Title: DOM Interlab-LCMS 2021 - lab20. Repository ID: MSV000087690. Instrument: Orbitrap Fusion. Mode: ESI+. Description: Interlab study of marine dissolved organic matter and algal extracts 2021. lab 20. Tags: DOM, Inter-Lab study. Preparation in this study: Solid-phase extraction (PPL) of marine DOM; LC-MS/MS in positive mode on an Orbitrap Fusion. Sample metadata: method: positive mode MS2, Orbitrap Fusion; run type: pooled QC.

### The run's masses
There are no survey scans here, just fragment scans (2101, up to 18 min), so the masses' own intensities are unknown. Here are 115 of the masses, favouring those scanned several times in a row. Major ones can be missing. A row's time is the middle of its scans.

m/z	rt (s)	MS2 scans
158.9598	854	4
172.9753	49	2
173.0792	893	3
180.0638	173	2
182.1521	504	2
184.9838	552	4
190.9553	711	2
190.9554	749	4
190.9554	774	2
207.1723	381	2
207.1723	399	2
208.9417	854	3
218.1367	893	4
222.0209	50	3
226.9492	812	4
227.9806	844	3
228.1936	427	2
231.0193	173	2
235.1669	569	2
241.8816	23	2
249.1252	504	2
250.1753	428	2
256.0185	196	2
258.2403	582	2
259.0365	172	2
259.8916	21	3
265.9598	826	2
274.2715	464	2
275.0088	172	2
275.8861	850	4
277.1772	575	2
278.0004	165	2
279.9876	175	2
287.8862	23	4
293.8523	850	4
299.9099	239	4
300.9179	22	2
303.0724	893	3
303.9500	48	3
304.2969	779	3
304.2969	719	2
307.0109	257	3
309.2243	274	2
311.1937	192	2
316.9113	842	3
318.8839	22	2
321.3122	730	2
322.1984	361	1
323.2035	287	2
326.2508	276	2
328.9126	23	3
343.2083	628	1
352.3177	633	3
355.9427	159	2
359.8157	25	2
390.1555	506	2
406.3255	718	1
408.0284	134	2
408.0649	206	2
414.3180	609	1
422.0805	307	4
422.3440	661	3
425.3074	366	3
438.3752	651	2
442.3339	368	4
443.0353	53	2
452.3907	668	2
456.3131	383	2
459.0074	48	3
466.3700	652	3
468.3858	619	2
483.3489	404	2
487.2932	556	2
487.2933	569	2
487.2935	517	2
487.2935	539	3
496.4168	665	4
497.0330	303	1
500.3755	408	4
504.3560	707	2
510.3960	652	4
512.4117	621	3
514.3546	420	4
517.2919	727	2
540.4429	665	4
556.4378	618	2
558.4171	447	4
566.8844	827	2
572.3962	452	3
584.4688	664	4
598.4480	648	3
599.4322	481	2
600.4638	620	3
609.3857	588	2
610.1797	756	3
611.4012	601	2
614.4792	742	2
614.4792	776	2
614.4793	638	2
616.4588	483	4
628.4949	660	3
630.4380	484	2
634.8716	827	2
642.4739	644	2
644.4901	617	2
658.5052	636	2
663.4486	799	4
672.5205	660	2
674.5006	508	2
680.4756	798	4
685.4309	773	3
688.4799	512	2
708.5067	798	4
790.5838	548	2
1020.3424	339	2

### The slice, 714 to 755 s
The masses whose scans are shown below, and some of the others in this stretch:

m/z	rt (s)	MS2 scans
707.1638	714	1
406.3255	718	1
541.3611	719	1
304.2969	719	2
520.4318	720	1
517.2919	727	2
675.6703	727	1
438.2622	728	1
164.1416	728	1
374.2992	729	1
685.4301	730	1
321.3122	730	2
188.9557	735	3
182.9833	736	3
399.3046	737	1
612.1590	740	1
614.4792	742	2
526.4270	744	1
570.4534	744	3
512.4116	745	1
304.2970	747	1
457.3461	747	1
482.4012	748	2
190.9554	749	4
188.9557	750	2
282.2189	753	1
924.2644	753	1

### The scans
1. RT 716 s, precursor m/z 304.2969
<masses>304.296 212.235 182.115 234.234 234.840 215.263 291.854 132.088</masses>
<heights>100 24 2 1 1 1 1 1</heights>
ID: Ion formula C21H38N+; adduct and structure open. Likely class: Benzene and substituted derivatives.
Assigned peaks:
212.235 C14H30N+ loss of C7H8
304.296 precursor

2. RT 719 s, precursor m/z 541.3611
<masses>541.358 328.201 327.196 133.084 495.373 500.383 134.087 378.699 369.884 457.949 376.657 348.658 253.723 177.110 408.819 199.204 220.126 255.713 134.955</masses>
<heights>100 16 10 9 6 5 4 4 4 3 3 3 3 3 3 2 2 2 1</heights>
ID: Best ion formula, uncertain: C32H54KO4+. This ion alone may not settle the call.

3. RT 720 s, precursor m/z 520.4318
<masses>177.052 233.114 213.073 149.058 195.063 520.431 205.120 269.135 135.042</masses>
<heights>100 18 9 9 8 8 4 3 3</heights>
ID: Likely formula C32H54O4 ([M+NH4]+, ion C32H58NO4+).
Assigned peaks:
149.058 C9H9O2+
177.052 C10H9O3+
195.063 C10H11O4+
205.120 C13H17O2+
233.114 C14H17O3+
520.431 precursor

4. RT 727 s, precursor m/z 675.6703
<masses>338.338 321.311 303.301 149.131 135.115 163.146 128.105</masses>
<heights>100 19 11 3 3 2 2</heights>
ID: Ion formula C44H87N2O2+; adduct and structure open.
Assigned peaks:
303.301 C22H39+
321.311 C22H41O+
338.338 C22H44NO+

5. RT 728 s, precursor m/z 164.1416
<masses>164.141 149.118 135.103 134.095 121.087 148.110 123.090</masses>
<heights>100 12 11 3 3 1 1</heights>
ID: Likely formula C11H17N ([M+H]+, ion C11H18N+). Likely class: Pyridines and derivatives.
Assigned peaks:
121.087 C8H11N+•
134.095 C9H12N+ loss of C2H6
135.103 C9H13N+•
148.110 C10H14N+ loss of CH4
149.118 C10H15N+•
164.141 precursor

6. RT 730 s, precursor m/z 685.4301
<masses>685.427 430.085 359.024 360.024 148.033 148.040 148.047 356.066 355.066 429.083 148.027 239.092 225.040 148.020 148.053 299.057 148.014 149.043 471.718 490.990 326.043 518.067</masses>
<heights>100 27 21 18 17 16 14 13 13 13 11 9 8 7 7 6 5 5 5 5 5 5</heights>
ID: Reads as siloxane background ion. This scan alone may not settle the call.

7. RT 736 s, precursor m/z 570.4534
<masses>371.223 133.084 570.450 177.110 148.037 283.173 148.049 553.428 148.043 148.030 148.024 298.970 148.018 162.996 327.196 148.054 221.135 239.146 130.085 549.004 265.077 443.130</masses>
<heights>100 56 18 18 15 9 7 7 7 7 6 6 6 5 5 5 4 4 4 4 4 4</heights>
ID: Likely formula C29H60O9 ([M+NH4]+, ion C29H64NO9+). This scan alone may not settle the call.
Chance of each structure for C29H60O9 [M+NH4]+:
CCCCCCCCCCCC(C)OCCOCCOCCOCCOCCOCCOCCOCCO 0.17
CCCCCCCCCCCCCOCCOCCOCCOCCOCCOCCOCCOCCO 0.05
something else 0.78
Assigned peaks:
133.084 C6H13O3+
177.110 C8H17O4+
221.135 C10H21O5+
239.146 C10H23O6+
283.173 C12H27O7+
371.223 C16H35O9+
570.450 precursor

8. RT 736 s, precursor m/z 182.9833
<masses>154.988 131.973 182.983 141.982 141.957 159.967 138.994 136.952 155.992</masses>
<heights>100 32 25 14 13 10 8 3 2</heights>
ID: Reads as inorganic or metal-containing ion.

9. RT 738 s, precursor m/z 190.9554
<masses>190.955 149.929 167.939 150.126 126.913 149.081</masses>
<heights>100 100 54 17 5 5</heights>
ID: Reads as inorganic or metal-containing ion.

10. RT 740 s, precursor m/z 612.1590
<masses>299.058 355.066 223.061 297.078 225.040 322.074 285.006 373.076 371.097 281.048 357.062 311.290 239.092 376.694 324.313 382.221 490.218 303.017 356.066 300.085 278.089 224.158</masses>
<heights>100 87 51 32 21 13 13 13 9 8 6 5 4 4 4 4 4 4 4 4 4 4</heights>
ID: Reads as siloxane background ion.

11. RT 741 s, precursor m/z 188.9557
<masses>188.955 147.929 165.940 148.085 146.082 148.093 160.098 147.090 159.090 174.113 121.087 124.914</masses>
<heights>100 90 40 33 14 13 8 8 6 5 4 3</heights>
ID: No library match. Formula: undetermined.

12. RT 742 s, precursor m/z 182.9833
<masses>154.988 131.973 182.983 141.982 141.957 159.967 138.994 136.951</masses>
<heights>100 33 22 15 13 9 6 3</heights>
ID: Reads as inorganic or metal-containing ion. This scan alone may not settle the call.

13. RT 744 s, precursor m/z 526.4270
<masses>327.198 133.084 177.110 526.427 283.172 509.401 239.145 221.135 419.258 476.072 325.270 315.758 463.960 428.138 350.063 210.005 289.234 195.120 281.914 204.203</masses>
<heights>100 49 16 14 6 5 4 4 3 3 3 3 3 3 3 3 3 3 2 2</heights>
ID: Likely formula C27H56O8 ([M+NH4]+, ion C27H60NO8+). Likely class: Organooxygen compounds.
Assigned peaks:
283.172 C12H27O7+
327.198 C14H31O8+
526.427 precursor

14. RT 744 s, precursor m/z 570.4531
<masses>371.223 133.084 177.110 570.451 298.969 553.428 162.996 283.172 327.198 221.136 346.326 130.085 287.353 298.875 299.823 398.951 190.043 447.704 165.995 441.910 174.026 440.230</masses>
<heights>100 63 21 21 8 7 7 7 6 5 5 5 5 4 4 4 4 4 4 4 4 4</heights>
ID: Likely formula C29H60O9 ([M+NH4]+, ion C29H64NO9+).
Chance of each structure for C29H60O9 [M+NH4]+:
CCCCCCCCCCCC(C)OCCOCCOCCOCCOCCOCCOCCOCCO 0.23
CCCCCCCCCCCCCOCCOCCOCCOCCOCCOCCOCCOCCO 0.06
CCCCCCC(CCCCCC)OCCOCCOCCOCCOCCOCCOCCOCCO (in silico) 0.03
something else 0.68
Assigned peaks:
133.084 C6H13O3+
177.110 C8H17O4+
221.136 C10H21O5+
283.172 C12H27O7+
327.198 C14H31O8+
371.223 C16H35O9+
570.451 precursor

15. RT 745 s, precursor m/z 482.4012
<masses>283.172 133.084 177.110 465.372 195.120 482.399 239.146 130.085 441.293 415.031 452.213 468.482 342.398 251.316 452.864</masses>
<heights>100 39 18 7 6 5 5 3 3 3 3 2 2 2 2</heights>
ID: Likely formula C25H52O7 ([M+NH4]+, ion C25H56NO7+). Likely class: Organooxygen compounds.
Chance of each structure for C25H52O7 [M+NH4]+:
CCCCCCCCCCCCCOCCOCCOCCOCCOCCOCCO 0.24
CCCCCCCCCCCC(C)OCCOCCOCCOCCOCCOCCO (in silico) 0.08
something else 0.68
Assigned peaks:
195.120 C8H19O5+
239.146 C10H23O6+
283.172 C12H27O7+
465.372 C25H53O7+ loss of NH3
482.399 precursor

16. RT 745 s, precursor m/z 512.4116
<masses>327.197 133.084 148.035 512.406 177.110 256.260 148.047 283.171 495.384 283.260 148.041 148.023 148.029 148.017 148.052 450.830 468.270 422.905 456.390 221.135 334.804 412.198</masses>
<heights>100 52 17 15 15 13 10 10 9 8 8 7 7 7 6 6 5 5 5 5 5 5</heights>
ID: Best ion formula, uncertain: C26H58NO8+.
Chance of each structure for C26H54O8 [M+NH4]+:
Dodecylheptaglycol, CCCCCCCCCCCCOCCOCCOCCOCCOCCOCCOCCO 0.25
something else 0.75
Assigned peaks:
133.084 C6H13O3+
177.110 C8H17O4+
221.135 C10H21O5+
256.260 C16H34NO+
283.171 C12H27O7+
327.197 C14H31O8+
495.384 C26H55O8+ loss of NH3
512.406 precursor

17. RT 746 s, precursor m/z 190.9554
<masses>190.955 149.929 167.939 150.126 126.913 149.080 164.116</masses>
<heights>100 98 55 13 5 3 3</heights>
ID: Reads as inorganic or metal-containing ion.

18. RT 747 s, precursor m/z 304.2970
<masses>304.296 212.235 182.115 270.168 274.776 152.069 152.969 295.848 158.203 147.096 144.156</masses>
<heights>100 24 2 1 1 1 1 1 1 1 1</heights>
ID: Ion formula C21H38N+; adduct and structure open. Likely class: Benzene and substituted derivatives.
Assigned peaks:
212.235 C14H30N+ loss of C7H8
304.296 precursor

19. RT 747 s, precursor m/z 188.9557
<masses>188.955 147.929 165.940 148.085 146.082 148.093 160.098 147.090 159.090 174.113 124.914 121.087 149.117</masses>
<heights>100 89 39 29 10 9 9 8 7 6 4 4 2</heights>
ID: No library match. Formula: undetermined.

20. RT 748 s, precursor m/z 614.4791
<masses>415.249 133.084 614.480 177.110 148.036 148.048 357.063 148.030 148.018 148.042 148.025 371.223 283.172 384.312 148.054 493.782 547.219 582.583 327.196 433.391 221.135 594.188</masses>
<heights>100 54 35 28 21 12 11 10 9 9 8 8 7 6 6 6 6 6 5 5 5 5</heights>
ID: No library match. Formula: undetermined.

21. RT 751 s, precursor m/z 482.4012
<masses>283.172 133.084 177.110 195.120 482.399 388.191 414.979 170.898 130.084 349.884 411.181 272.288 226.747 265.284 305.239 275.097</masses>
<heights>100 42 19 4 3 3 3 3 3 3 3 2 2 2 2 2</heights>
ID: Likely formula C25H52O7 ([M+NH4]+, ion C25H56NO7+). Likely class: Organooxygen compounds.
Chance of each structure for C25H52O7 [M+NH4]+:
CCCCCCCCCCCCCOCCOCCOCCOCCOCCOCCO 0.24
CCCCCCCCCCCC(C)OCCOCCOCCOCCOCCOCCO (in silico) 0.08
something else 0.68
Assigned peaks:
283.172 C12H27O7+
482.399 precursor

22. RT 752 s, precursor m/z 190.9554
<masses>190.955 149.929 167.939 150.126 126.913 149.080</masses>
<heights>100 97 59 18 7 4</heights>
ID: Reads as inorganic or metal-containing ion.

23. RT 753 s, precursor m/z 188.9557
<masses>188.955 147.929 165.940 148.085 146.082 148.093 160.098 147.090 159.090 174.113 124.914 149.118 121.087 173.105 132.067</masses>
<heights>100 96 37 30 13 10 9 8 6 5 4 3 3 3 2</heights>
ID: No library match. Formula: undetermined.

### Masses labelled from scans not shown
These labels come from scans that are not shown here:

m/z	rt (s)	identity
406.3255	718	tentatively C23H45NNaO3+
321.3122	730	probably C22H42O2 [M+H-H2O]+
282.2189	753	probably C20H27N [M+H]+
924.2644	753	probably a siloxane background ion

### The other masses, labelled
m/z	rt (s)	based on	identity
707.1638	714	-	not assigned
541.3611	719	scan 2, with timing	probably [M+K]+ of the molecule that gives 520.4318 (C32H54O4)
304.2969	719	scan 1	C21H38N+
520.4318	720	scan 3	probably C32H54O4 [M+NH4]+
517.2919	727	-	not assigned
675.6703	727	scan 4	C44H87N2O2+
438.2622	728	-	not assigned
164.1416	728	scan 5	probably C11H17N [M+H]+
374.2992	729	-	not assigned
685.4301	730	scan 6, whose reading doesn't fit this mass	not assigned
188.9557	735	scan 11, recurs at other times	not assigned (perhaps background, or a peak's tail)
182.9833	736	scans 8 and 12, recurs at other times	probably an inorganic or metal-containing ion (perhaps background, or a peak's tail)
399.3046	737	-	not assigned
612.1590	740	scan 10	probably a siloxane background ion
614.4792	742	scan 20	not assigned
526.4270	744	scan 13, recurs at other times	probably C27H56O8 [M+NH4]+ (perhaps background, or a peak's tail)
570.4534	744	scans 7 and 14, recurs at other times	probably C29H60O9 [M+NH4]+ (perhaps background, or a peak's tail)
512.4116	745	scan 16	tentatively C26H58NO8+
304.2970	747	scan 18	C21H38N+
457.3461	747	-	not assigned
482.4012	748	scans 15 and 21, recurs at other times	probably C25H52O7 [M+NH4]+ (perhaps background, or a peak's tail)
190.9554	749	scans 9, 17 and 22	probably an inorganic or metal-containing ion
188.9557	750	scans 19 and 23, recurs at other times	not assigned (perhaps background, or a peak's tail)

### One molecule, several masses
- At 720 s, 2 masses probably come from one molecule, C32H54O4: 520.4318 [M+NH4]+ and 541.3611 [M+K]+.